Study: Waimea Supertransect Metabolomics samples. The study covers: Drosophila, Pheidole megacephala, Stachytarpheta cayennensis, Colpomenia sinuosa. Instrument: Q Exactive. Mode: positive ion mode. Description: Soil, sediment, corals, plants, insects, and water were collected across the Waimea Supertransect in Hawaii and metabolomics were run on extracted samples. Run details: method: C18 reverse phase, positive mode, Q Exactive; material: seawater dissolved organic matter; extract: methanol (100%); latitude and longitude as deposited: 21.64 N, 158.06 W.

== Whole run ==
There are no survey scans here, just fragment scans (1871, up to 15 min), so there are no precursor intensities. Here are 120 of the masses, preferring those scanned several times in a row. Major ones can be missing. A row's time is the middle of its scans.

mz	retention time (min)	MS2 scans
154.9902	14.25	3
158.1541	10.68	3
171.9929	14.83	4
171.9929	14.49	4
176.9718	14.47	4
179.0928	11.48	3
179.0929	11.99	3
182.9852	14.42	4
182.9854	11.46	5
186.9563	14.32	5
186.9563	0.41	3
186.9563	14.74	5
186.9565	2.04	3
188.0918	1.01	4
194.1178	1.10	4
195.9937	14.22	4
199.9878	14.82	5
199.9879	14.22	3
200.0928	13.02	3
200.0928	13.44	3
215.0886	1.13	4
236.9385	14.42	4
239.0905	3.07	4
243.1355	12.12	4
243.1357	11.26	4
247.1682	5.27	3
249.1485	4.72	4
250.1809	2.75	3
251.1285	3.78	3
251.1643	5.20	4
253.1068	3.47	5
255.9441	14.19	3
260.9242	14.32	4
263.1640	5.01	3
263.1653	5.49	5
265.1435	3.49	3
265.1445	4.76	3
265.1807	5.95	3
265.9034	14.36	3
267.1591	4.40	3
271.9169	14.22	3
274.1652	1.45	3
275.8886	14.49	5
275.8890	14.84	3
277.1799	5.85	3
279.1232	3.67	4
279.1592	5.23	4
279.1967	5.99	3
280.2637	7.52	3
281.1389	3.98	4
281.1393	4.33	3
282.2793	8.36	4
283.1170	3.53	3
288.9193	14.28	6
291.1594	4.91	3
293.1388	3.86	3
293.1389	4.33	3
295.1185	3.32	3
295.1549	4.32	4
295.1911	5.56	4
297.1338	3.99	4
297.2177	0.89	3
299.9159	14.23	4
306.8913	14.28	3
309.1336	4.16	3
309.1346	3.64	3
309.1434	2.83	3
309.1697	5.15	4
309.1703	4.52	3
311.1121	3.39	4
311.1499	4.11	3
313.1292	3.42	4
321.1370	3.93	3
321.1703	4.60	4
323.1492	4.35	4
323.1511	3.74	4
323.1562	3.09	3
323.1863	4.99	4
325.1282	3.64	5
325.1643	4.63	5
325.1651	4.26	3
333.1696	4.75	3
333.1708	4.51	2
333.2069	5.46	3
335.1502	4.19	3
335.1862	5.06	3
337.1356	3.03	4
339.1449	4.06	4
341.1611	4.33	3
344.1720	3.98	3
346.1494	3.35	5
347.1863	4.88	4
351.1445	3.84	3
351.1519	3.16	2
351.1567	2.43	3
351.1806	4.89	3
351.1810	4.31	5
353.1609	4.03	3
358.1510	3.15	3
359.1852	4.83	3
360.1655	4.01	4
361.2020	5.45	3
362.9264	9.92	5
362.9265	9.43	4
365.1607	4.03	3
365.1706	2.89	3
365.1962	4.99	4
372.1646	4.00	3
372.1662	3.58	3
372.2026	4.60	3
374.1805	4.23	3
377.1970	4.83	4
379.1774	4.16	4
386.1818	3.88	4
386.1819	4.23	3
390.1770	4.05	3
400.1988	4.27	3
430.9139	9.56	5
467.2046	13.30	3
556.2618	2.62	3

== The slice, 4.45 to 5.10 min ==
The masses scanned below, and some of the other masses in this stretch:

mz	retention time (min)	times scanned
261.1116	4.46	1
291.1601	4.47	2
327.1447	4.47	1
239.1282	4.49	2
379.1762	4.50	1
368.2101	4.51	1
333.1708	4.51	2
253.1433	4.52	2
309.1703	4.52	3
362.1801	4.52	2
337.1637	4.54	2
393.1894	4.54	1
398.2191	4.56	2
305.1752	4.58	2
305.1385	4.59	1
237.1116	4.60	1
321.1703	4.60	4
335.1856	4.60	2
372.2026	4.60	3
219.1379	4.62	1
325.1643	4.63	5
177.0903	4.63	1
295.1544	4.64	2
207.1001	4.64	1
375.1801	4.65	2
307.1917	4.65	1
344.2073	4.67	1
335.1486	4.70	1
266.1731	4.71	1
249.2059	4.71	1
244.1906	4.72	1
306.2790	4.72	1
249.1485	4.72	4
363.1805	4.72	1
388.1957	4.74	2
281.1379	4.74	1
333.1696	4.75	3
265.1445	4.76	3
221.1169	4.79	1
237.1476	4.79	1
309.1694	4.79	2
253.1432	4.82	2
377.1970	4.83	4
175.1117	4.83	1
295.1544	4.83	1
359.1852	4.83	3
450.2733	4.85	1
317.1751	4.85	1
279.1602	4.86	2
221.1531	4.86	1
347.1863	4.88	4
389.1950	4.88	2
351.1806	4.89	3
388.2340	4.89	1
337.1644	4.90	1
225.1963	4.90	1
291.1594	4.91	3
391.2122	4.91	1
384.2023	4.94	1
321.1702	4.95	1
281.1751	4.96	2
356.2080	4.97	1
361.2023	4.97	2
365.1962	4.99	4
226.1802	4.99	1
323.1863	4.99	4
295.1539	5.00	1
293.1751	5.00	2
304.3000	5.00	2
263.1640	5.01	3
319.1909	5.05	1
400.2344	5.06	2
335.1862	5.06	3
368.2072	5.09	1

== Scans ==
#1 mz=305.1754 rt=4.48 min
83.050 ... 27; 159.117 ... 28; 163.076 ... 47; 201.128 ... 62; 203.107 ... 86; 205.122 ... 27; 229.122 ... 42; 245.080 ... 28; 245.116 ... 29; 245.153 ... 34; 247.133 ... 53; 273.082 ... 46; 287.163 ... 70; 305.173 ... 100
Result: Small ions: 159.117 C12H15+, 83.050 C5H7O+.

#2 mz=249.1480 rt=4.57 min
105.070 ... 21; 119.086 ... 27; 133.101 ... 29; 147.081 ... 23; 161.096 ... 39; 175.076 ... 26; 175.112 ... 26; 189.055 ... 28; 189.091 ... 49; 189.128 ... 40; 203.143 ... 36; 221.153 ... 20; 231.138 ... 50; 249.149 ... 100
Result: The ion is C15H21O3+.
Assigned peaks:
- m/z 249.149 precursor
- m/z 231.138 C15H19O2+ (H2O lost)
- m/z 221.153 C14H21O2+ (CO lost)
- m/z 203.143 C14H19O+ (CH2O2 lost)
- m/z 189.128 C13H17O+ (C2H4O2 lost)
- m/z 189.091 C12H13O2+ (C3H8O lost)
- m/z 175.112 C12H15O+ (C3H6O2 lost)
- m/z 175.076 C11H11O2+ (C4H10O lost)
- m/z 161.096 C11H13O+ (C4H8O2 lost)
- m/z 147.081 C10H11O+ (C5H10O2 lost)
- m/z 133.101 C10H13+ (C5H8O3 lost)
- m/z 119.086 C9H11+ (C6H10O3 lost)
- m/z 105.070 C8H9+ (C7H12O3 lost)

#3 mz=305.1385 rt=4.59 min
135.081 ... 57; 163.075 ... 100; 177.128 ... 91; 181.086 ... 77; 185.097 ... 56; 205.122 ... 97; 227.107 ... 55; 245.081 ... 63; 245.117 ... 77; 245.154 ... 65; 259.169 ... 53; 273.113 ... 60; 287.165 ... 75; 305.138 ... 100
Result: The ion is C17H21O5+.
Assigned peaks:
- m/z 305.138 precursor
- m/z 273.113 C16H17O4+ (CH4O lost)
- m/z 245.117 C15H17O3+ (C2H4O2 lost)
- m/z 245.081 C14H13O4+ (C3H8O lost)
- m/z 227.107 C15H15O2+ (C2H6O3 lost)
- m/z 205.122 C13H17O2+ (C4H4O3 lost)
- m/z 185.097 C13H13O+ (C4H8O4 lost)
- m/z 181.086 C10H13O3+ (C7H8O2 lost)
- m/z 177.128 C12H17O+ (C5H4O4 lost)
- m/z 163.075 C10H11O2+ (C7H10O3 lost)
- m/z 135.081 C9H11O+ (C8H10O4 lost)

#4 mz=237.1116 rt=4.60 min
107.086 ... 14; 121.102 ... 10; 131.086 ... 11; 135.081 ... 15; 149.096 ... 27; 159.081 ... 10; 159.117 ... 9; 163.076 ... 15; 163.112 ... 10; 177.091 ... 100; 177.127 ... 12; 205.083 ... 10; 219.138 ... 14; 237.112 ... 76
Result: The ion is C13H17O4+.
Assigned peaks:
- m/z 237.112 precursor
- m/z 177.091 C11H13O2+ (C2H4O2 lost)
- m/z 163.112 C11H15O+ (C2H2O3 lost)
- m/z 163.076 C10H11O2+ (C3H6O2 lost)
- m/z 159.117 C12H15+ (CH2O4 lost)
- m/z 159.081 C11H11O+ (C2H6O3 lost)
- m/z 149.096 C10H13O+ (C3H4O3 lost)
- m/z 135.081 C9H11O+ (C4H6O3 lost)
- m/z 131.086 C10H11+ (C3H6O4 lost)
- m/z 121.102 C9H13+ (C4H4O4 lost)
- m/z 107.086 C8H11+ (C5H6O4 lost)

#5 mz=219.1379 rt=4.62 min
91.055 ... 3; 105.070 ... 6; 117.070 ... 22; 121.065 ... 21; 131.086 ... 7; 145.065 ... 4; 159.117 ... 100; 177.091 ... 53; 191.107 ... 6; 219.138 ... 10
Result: The ion is C14H19O2+.
Assigned peaks:
- m/z 219.138 precursor
- m/z 191.107 C12H15O2+ (C2H4 lost)
- m/z 177.091 C11H13O2+ (C3H6 lost)
- m/z 159.117 C12H15+ (C2H4O2 lost)
- m/z 131.086 C10H11+ (C4H8O2 lost)
- m/z 121.065 C8H9O+ (C6H10O lost)
- m/z 117.070 C9H9+ (C5H10O2 lost)
- m/z 105.070 C8H9+ (C6H10O2 lost)

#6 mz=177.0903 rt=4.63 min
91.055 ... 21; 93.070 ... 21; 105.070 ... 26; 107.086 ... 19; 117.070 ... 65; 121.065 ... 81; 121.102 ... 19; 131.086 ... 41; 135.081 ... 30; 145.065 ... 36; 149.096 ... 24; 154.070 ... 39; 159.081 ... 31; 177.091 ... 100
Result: The ion is C11H13O2+.
Assigned peaks:
- m/z 177.091 precursor
- m/z 159.081 C11H11O+ (H2O lost)
- m/z 149.096 C10H13O+ (CO lost)
- m/z 145.065 C10H9O+ (CH4O lost)
- m/z 135.081 C9H11O+ (C2H2O lost)
- m/z 131.086 C10H11+ (CH2O2 lost)
- m/z 121.102 C9H13+ (C2O2 lost)
- m/z 121.065 C8H9O+ (C3H4O lost)
- m/z 117.070 C9H9+ (C2H4O2 lost)
- m/z 107.086 C8H11+ (C3H2O2 lost)
- m/z 105.070 C8H9+ (C3H4O2 lost)
- m/z 93.070 C7H9+ (C4H4O2 lost)
- m/z 91.055 C7H7+ (C4H6O2 lost)

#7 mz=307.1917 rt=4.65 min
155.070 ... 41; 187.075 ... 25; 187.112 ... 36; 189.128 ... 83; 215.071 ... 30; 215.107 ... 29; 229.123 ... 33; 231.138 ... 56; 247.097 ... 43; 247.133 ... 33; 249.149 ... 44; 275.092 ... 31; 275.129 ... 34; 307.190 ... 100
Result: The ion is C18H27O4+. A better scan would help confirm this.
Assigned peaks:
- m/z 307.190 precursor
- m/z 249.149 C15H21O3+ (C3H6O lost)
- m/z 247.133 C15H19O3+ (C3H8O lost)
- m/z 231.138 C15H19O2+ (C3H8O2 lost)
- m/z 229.123 C15H17O2+
- m/z 189.128 C13H17O+ (C5H10O3 lost)
- m/z 187.112 C13H15O+ (C5H12O3 lost)
- m/z 155.070 C8H11O3+ (C10H16O lost)

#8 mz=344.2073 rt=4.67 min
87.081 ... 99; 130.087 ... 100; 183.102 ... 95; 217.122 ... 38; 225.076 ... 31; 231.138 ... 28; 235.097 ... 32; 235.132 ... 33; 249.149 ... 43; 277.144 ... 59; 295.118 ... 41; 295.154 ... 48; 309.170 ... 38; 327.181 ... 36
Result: Tentative composition C17H30NO6+.
Assigned peaks:
- m/z 327.181 C17H27O6+ (NH3 lost)
- m/z 309.170 C17H25O5+ (H2O + NH3 lost)
- m/z 295.154 C16H23O5+
- m/z 277.144 C16H21O4+
- m/z 249.149 C15H21O3+
- m/z 231.138 C15H19O2+
- m/z 217.122 C14H17O2+
- m/z 183.102 C10H15O3+ (C7H15NO3 lost)
- m/z 87.081 C5H11O+

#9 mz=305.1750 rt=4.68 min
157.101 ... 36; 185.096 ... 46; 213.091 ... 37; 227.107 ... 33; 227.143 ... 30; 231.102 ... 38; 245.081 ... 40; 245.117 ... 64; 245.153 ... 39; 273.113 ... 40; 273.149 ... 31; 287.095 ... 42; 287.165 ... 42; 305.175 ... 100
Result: The ion is C18H25O4+.
Assigned peaks:
- m/z 305.175 precursor
- m/z 287.165 C18H23O3+ (H2O lost)
- m/z 273.149 C17H21O3+ (CH4O lost)
- m/z 245.117 C15H17O3+ (C3H8O lost)
- m/z 231.102 C14H15O3+ (C4H10O lost)
- m/z 227.143 C16H19O+ (C2H6O3 lost)
- m/z 227.107 C15H15O2+
- m/z 185.096 C13H13O+ (C5H12O3 lost)
- m/z 157.101 C12H13+ (C6H12O4 lost)

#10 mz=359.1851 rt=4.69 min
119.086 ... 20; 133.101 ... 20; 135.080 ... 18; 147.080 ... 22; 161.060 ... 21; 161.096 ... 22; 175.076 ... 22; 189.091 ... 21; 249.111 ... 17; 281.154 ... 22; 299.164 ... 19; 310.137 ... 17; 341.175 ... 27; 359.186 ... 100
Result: The ion is C21H27O5+.
Assigned peaks:
- m/z 359.186 precursor
- m/z 341.175 C21H25O4+ (H2O lost)
- m/z 299.164 C19H23O3+ (C2H4O2 lost)
- m/z 281.154 C19H21O2+ (C2H6O3 lost)
- m/z 189.091 C12H13O2+ (C9H14O3 lost)
- m/z 175.076 C11H11O2+ (C10H16O3 lost)
- m/z 161.096 C11H13O+ (C10H14O4 lost)
- m/z 161.060 C10H9O2+ (C11H18O3 lost)
- m/z 147.080 C10H11O+
- m/z 135.080 C9H11O+
- m/z 133.101 C10H13+
- m/z 119.086 C9H11+

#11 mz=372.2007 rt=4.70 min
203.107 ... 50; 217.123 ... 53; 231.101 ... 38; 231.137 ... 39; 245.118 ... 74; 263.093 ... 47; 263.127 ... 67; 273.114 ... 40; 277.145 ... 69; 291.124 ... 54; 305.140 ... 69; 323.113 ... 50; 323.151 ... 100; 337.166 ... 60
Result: Likely formula C18H26O7 ([M+NH4]+, ion C18H30NO7+).
Assigned peaks:
- m/z 337.166 C18H25O6+ (H2O + NH3 lost)
- m/z 323.151 C17H23O6+
- m/z 305.140 C17H21O5+
- m/z 291.124 C16H19O5+
- m/z 277.145 C16H21O4+
- m/z 273.114 C16H17O4+
- m/z 263.127 C15H19O4+
- m/z 245.118 C15H17O3+
- m/z 203.107 C13H15O2+

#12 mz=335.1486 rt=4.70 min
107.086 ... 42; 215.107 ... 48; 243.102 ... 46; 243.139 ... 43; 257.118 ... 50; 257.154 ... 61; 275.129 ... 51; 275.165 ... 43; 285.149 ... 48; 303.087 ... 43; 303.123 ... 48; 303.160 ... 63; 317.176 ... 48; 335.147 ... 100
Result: Likely formula C16H24O6 ([M+Na]+, ion C16H24NaO6+). Another ion of the same compound would help confirm this.
Assigned peaks:
- m/z 335.147 precursor
- m/z 275.129 C16H19O4+
- m/z 257.118 C16H17O3+
- m/z 243.139 C16H19O2+
- m/z 243.102 C15H15O3+
- m/z 215.107 C14H15O2+
- m/z 107.086 C8H11+

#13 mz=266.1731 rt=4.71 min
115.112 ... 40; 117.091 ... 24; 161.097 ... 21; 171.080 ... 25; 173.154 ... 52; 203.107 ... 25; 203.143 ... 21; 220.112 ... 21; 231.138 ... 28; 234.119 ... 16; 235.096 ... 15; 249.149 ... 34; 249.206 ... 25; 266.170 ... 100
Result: No annotation.

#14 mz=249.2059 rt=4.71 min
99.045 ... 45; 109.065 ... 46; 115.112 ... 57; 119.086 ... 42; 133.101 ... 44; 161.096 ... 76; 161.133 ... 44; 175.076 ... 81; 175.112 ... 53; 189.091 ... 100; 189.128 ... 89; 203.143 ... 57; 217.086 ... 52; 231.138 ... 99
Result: Tentative composition C13H29O4+. A better scan would help confirm this. Some main peaks are unassigned, so the spectrum may be mixed.

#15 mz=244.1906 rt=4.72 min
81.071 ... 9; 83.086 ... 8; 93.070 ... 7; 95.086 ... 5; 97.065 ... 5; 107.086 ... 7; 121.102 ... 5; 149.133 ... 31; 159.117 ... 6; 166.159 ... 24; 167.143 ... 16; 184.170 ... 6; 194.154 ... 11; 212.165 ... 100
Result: Likely formula C13H25NO3 ([M+H]+, ion C13H26NO3+). Likely class: Fatty Acyls.
Assigned peaks:
- m/z 212.165 C12H22NO2+ (CH4O lost)
- m/z 194.154 C12H20NO+
- m/z 184.170 C11H22NO+ (C2H4O2 lost)
- m/z 167.143 C11H19O+ (C2H7NO2 lost)
- m/z 166.159 C11H20N+ (C2H6O3 lost)
- m/z 159.117 C12H15+
- m/z 149.133 C11H17+
- m/z 121.102 C9H13+
- m/z 107.086 C8H11+
- m/z 97.065 C6H9O+ (C7H17NO2 lost)
- m/z 95.086 C7H11+ (C6H15NO3 lost)
- m/z 93.070 C7H9+
- m/z 83.086 C6H11+ (C7H15NO3 lost)
- m/z 81.071 C6H9+ (C7H17NO3 lost)

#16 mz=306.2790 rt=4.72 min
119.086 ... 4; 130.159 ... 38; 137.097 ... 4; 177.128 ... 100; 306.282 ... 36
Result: Likely formula C20H35NO ([M+H]+, ion C20H36NO+). Likely class: Benzene and substituted derivatives.
Assigned peaks:
- m/z 306.282 precursor
- m/z 177.128 C12H17O+ (C8H19N lost)
- m/z 137.097 C9H13O+ (C11H23N lost)
- m/z 130.159 C8H20N+ (C12H16O lost)
Chance of each structure for C20H35NO [M+H]+:
- 34% 2-tert-butyl-6-[(dibutylamino)methyl]-4-methylphenol, CCCCN(CCCC)Cc1cc(C)cc(C(C)(C)C)c1O
- 4% 2-tert-butyl-4-[(dibutylamino)methyl]-6-methylphenol, CCCCN(CCCC)Cc1cc(C)c(O)c(C(C)(C)C)c1
- 62% something else

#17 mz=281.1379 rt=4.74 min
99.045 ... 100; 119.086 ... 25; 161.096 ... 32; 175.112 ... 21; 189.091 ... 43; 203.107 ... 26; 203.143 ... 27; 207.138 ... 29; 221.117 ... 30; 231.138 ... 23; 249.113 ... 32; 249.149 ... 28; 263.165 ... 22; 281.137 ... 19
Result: Tentative composition C15H21O5+. A better scan would help confirm this.
Assigned peaks:
- m/z 281.137 precursor
- m/z 249.113 C14H17O4+ (CH4O lost)
- m/z 221.117 C13H17O3+ (C2H4O2 lost)
- m/z 207.138 C13H19O2+ (C2H2O3 lost)
- m/z 203.143 C14H19O+ (CH2O4 lost)
- m/z 203.107 C13H15O2+ (C2H6O3 lost)
- m/z 189.091 C12H13O2+ (C3H8O3 lost)
- m/z 175.112 C12H15O+ (C3H6O4 lost)
- m/z 161.096 C11H13O+ (C4H8O4 lost)
- m/z 119.086 C9H11+ (C6H10O5 lost)
- m/z 99.045 C5H7O2+ (C10H14O3 lost)

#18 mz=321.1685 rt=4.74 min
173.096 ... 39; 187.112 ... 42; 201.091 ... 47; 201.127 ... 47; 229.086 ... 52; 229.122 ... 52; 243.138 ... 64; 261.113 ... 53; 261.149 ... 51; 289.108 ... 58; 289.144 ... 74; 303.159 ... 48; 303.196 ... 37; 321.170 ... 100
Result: The ion is C18H25O5+.
Assigned peaks:
- m/z 321.170 precursor
- m/z 303.159 C18H23O4+ (H2O lost)
- m/z 289.144 C17H21O4+ (CH4O lost)
- m/z 261.149 C16H21O3+ (C2H4O2 lost)
- m/z 261.113 C15H17O4+ (C3H8O lost)
- m/z 243.138 C16H19O2+ (C2H6O3 lost)
- m/z 229.122 C15H17O2+ (C3H8O3 lost)
- m/z 201.127 C14H17O+ (C4H8O4 lost)
- m/z 201.091 C13H13O2+ (C5H12O3 lost)
- m/z 187.112 C13H15O+ (C5H10O4 lost)
- m/z 173.096 C12H13O+ (C6H12O4 lost)

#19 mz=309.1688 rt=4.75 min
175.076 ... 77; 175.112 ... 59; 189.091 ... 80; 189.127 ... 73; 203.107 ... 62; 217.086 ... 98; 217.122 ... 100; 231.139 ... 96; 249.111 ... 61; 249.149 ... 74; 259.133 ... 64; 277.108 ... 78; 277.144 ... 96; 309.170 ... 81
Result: The ion is C17H25O5+.
Assigned peaks:
- m/z 309.170 precursor
- m/z 277.144 C16H21O4+ (CH4O lost)
- m/z 259.133 C16H19O3+
- m/z 249.149 C15H21O3+ (C2H4O2 lost)
- m/z 231.139 C15H19O2+ (C2H6O3 lost)
- m/z 217.122 C14H17O2+ (C3H8O3 lost)
- m/z 203.107 C13H15O2+ (C4H10O3 lost)
- m/z 189.127 C13H17O+ (C4H8O4 lost)
- m/z 189.091 C12H13O2+ (C5H12O3 lost)
- m/z 175.112 C12H15O+ (C5H10O4 lost)
- m/z 175.076 C11H11O2+ (C6H14O3 lost)

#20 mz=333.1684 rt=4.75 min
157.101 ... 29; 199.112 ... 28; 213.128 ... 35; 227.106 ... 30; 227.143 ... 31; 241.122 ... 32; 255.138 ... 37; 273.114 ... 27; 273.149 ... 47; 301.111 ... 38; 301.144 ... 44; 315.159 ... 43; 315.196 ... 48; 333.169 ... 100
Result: The ion is C19H25O5+.
Assigned peaks:
- m/z 333.169 precursor
- m/z 315.159 C19H23O4+ (H2O lost)
- m/z 301.144 C18H21O4+ (CH4O lost)
- m/z 273.149 C17H21O3+ (C2H4O2 lost)
- m/z 273.114 C16H17O4+ (C3H8O lost)
- m/z 255.138 C17H19O2+ (C2H6O3 lost)
- m/z 241.122 C16H17O2+ (C3H8O3 lost)
- m/z 227.143 C16H19O+ (C3H6O4 lost)
- m/z 213.128 C15H17O+ (C4H8O4 lost)
- m/z 199.112 C14H15O+ (C5H10O4 lost)
- m/z 157.101 C12H13+ (C7H12O5 lost)

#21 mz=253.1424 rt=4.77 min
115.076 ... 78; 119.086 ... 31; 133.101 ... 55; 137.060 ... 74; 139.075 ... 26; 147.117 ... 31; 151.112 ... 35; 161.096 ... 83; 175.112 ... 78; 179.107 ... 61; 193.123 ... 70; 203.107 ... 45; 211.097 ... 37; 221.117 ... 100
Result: The ion is C14H21O4+.
Assigned peaks:
- m/z 221.117 C13H17O3+ (CH4O lost)
- m/z 211.097 C11H15O4+ (C3H6 lost)
- m/z 203.107 C13H15O2+
- m/z 193.123 C12H17O2+ (C2H4O2 lost)
- m/z 179.107 C11H15O2+ (C3H6O2 lost)
- m/z 175.112 C12H15O+ (C2H6O3 lost)
- m/z 161.096 C11H13O+ (C3H8O3 lost)
- m/z 151.112 C10H15O+ (C4H6O3 lost)
- m/z 147.117 C11H15+ (C3H6O4 lost)
- m/z 139.075 C8H11O2+ (C6H10O2 lost)
- m/z 137.060 C8H9O2+ (C6H12O2 lost)
- m/z 133.101 C10H13+ (C4H8O4 lost)
- m/z 119.086 C9H11+ (C5H10O4 lost)
- m/z 115.076 C6H11O2+ (C8H10O2 lost)

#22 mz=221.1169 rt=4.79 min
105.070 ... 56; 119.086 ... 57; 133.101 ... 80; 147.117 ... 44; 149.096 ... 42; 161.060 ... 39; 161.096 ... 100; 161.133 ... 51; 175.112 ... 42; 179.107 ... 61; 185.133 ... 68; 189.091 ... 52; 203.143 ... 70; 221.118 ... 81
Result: The ion is C13H17O3+.
Assigned peaks:
- m/z 221.118 precursor
- m/z 189.091 C12H13O2+ (CH4O lost)
- m/z 179.107 C11H15O2+ (C2H2O lost)
- m/z 175.112 C12H15O+ (CH2O2 lost)
- m/z 161.096 C11H13O+ (C2H4O2 lost)
- m/z 161.060 C10H9O2+ (C3H8O lost)
- m/z 149.096 C10H13O+ (C3H4O2 lost)
- m/z 147.117 C11H15+ (C2H2O3 lost)
- m/z 133.101 C10H13+ (C3H4O3 lost)
- m/z 119.086 C9H11+ (C4H6O3 lost)
- m/z 105.070 C8H9+ (C5H8O3 lost)

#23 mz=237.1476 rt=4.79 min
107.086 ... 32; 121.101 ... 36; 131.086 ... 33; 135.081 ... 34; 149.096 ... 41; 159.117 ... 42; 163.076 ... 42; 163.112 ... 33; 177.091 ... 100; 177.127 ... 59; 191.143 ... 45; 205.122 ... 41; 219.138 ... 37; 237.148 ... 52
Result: Likely formula C14H20O3 ([M+H]+, ion C14H21O3+).
Assigned peaks:
- m/z 237.148 precursor
- m/z 219.138 C14H19O2+ (H2O lost)
- m/z 205.122 C13H17O2+ (CH4O lost)
- m/z 191.143 C13H19O+ (CH2O2 lost)
- m/z 177.127 C12H17O+ (C2H4O2 lost)
- m/z 177.091 C11H13O2+ (C3H8O lost)
- m/z 163.112 C11H15O+ (C3H6O2 lost)
- m/z 163.076 C10H11O2+ (C4H10O lost)
- m/z 159.117 C12H15+ (C2H6O3 lost)
- m/z 149.096 C10H13O+ (C4H8O2 lost)
- m/z 135.081 C9H11O+ (C5H10O2 lost)
- m/z 131.086 C10H11+ (C4H10O3 lost)
- m/z 121.101 C9H13+ (C5H8O3 lost)
- m/z 107.086 C8H11+ (C6H10O3 lost)
Chance of each structure for C14H20O3 [M+H]+:
- 17% CC(=O)C=C(C)C12OOC(C=C1C)CC2(C)C
- 4% foedanolide, CCCCC1C(=O)C(C)=C(C)C12CCC(=O)O2
- 79% something else

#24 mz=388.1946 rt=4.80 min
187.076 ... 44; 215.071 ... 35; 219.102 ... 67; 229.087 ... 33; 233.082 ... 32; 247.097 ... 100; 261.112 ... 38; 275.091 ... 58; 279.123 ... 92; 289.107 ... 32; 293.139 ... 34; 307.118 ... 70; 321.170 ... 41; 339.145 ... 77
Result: Likely formula C18H26O8 ([M+NH4]+, ion C18H30NO8+).
Assigned peaks:
- m/z 339.145 C17H23O7+
- m/z 307.118 C16H19O6+
- m/z 293.139 C16H21O5+
- m/z 289.107 C16H17O5+
- m/z 279.123 C15H19O5+
- m/z 275.091 C15H15O5+
- m/z 261.112 C15H17O4+
- m/z 187.076 C12H11O2+

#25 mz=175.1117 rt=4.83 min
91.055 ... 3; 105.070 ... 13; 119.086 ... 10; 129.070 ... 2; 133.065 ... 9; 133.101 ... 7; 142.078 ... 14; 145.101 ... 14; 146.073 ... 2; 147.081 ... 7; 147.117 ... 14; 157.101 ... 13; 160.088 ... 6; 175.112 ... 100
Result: The ion is C12H15O+.
Assigned peaks:
- m/z 175.112 precursor
- m/z 160.088 C11H12O+•
- m/z 157.101 C12H13+ (H2O lost)
- m/z 147.117 C11H15+ (CO lost)
- m/z 147.081 C10H11O+ (C2H4 lost)
- m/z 146.073 C10H10O+•
- m/z 145.101 C11H13+ (CH2O lost)
- m/z 142.078 C11H10+•
- m/z 133.101 C10H13+ (C2H2O lost)
- m/z 133.065 C9H9O+ (C3H6 lost)
- m/z 129.070 C10H9+ (C2H6O lost)
- m/z 119.086 C9H11+ (C3H4O lost)
- m/z 105.070 C8H9+ (C4H6O lost)
- m/z 91.055 C7H7+ (C5H8O lost)

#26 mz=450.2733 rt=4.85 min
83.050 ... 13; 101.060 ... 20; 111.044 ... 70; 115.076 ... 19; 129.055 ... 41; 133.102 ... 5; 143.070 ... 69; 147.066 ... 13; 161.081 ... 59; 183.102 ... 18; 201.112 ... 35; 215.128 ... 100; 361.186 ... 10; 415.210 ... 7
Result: Likely formula C21H36O9 ([M+NH4]+, ion C21H40NO9+).
Assigned peaks:
- m/z 361.186 C17H29O8+ (C4H11NO lost)
- m/z 215.128 C11H19O4+
- m/z 201.112 C10H17O4+
- m/z 183.102 C10H15O3+
- m/z 161.081 C7H13O4+
- m/z 147.066 C6H11O4+
- m/z 143.070 C7H11O3+
- m/z 133.102 C10H13+
- m/z 129.055 C6H9O3+
- m/z 115.076 C6H11O2+
- m/z 111.044 C6H7O2+
- m/z 101.060 C5H9O2+
- m/z 83.050 C5H7O+

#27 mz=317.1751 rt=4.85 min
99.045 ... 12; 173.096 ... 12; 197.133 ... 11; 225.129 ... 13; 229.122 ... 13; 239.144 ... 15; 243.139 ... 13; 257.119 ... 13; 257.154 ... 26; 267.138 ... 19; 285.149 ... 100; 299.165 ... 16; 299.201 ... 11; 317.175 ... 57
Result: The ion is C19H25O4+.
Assigned peaks:
- m/z 317.175 precursor
- m/z 299.165 C19H23O3+ (H2O lost)
- m/z 285.149 C18H21O3+ (CH4O lost)
- m/z 267.138 C18H19O2+
- m/z 257.154 C17H21O2+ (C2H4O2 lost)
- m/z 257.119 C16H17O3+ (C3H8O lost)
- m/z 243.139 C16H19O2+ (C3H6O2 lost)
- m/z 239.144 C17H19O+ (C2H6O3 lost)
- m/z 229.122 C15H17O2+ (C4H8O2 lost)
- m/z 225.129 C16H17O+ (C3H8O3 lost)
- m/z 197.133 C15H17+ (C4H8O4 lost)
- m/z 173.096 C12H13O+ (C7H12O3 lost)
- m/z 99.045 C5H7O2+

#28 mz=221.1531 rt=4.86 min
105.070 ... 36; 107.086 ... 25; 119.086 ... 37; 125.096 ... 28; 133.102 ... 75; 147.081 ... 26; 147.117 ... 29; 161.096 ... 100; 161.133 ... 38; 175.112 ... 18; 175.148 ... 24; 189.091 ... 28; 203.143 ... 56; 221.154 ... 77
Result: The ion is C14H21O2+.
Assigned peaks:
- m/z 221.154 precursor
- m/z 203.143 C14H19O+ (H2O lost)
- m/z 175.148 C13H19+ (CH2O2 lost)
- m/z 175.112 C12H15O+ (C2H6O lost)
- m/z 161.133 C12H17+ (C2H4O2 lost)
- m/z 161.096 C11H13O+ (C3H8O lost)
- m/z 147.117 C11H15+ (C3H6O2 lost)
- m/z 147.081 C10H11O+ (C4H10O lost)
- m/z 133.102 C10H13+ (C4H8O2 lost)
- m/z 125.096 C8H13O+ (C6H8O lost)
- m/z 119.086 C9H11+ (C5H10O2 lost)
- m/z 107.086 C8H11+ (C6H10O2 lost)
- m/z 105.070 C8H9+ (C6H12O2 lost)

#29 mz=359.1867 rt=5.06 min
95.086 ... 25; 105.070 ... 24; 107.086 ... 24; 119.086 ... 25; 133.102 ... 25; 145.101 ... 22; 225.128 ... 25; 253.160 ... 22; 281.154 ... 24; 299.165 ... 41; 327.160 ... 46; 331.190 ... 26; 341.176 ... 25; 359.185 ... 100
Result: The ion is C21H27O5+.
Assigned peaks:
- m/z 359.185 precursor
- m/z 341.176 C21H25O4+ (H2O lost)
- m/z 327.160 C20H23O4+ (CH4O lost)
- m/z 299.165 C19H23O3+ (C2H4O2 lost)
- m/z 281.154 C19H21O2+ (C2H6O3 lost)
- m/z 253.160 C18H21O+ (C3H6O4 lost)
- m/z 225.128 C16H17O+ (C5H10O4 lost)
- m/z 145.101 C11H13+
- m/z 133.102 C10H13+
- m/z 119.086 C9H11+
- m/z 107.086 C8H11+
- m/z 105.070 C8H9+
- m/z 95.086 C7H11+

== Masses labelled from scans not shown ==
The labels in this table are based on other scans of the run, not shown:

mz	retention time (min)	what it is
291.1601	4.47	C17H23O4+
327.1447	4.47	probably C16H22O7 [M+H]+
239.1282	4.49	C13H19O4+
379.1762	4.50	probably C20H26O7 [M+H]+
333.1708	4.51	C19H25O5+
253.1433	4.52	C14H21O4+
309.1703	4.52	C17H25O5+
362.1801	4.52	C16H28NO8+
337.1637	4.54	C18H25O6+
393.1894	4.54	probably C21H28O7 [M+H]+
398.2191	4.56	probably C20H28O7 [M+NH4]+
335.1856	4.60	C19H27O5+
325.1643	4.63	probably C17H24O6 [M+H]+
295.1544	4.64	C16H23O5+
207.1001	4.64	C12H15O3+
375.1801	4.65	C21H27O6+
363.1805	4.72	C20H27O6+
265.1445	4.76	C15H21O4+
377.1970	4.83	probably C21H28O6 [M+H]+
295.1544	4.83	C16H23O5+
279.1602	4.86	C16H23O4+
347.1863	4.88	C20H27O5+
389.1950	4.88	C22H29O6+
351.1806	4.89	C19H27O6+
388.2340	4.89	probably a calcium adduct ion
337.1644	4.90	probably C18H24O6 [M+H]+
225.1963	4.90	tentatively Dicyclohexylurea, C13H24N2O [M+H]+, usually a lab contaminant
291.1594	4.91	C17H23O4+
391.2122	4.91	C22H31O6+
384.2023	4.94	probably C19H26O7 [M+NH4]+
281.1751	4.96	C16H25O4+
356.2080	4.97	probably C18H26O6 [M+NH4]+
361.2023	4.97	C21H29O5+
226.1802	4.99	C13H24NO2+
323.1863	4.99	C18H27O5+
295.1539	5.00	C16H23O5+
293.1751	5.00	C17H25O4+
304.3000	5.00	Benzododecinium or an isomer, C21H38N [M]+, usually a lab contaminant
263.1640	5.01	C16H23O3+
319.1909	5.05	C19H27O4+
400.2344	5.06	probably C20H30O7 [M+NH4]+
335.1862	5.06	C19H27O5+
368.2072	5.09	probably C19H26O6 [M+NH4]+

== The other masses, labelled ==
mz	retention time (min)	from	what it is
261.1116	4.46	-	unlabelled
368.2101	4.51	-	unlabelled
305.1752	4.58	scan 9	C18H25O4+
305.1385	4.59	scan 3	C17H21O5+
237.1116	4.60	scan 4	C13H17O4+
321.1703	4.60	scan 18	C18H25O5+
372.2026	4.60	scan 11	probably C18H26O7 [M+NH4]+
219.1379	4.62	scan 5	C14H19O2+
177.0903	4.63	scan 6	C11H13O2+
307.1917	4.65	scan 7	probably C18H27O4+
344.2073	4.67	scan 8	tentatively C17H30NO6+
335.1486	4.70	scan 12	probably C16H24O6 [M+Na]+
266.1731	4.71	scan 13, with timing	probably [M+Na]+ of the molecule that gives 244.1906 (C13H25NO3)
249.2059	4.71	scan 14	tentatively C13H29O4+ (the spectrum may be mixed)
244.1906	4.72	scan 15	probably C13H25NO3 [M+H]+
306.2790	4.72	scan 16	probably C20H35NO [M+H]+
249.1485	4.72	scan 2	C15H21O3+
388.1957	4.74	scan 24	probably C18H26O8 [M+NH4]+
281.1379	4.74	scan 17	tentatively C15H21O5+
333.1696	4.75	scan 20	C19H25O5+
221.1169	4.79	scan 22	C13H17O3+
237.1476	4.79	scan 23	probably C14H20O3 [M+H]+
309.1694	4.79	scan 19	C17H25O5+
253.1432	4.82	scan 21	C14H21O4+
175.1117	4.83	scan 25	C12H15O+
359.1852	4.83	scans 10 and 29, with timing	probably [M+H-H2O]+ of the molecule that gives 377.1970 (C21H28O6)
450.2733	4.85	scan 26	probably C21H36O9 [M+NH4]+
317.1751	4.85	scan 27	C19H25O4+
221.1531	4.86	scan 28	C14H21O2+
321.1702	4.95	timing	probably [M+H-H2O]+ of the molecule that gives 356.2080 (C18H26O6)
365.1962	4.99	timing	probably [M+H-H2O]+ of the molecule that gives 400.2344 (C20H30O7)

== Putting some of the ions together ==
- At 4.72 min, 2 masses probably come from one molecule, C13H25NO3: 244.1906 [M+H]+ and 266.1731 [M+Na]+.
- At 4.83 min, 2 masses probably come from one molecule, C21H28O6: 377.1970 [M+H]+ and 359.1852 [M+H-H2O]+.
- At 4.97 min, 2 masses probably come from one molecule, C18H26O6: 356.2080 [M+NH4]+ and 321.1702 [M+H-H2O]+.
- At 5.06 min, 2 masses probably come from one molecule, C20H30O7: 400.2344 [M+NH4]+ and 365.1962 [M+H-H2O]+.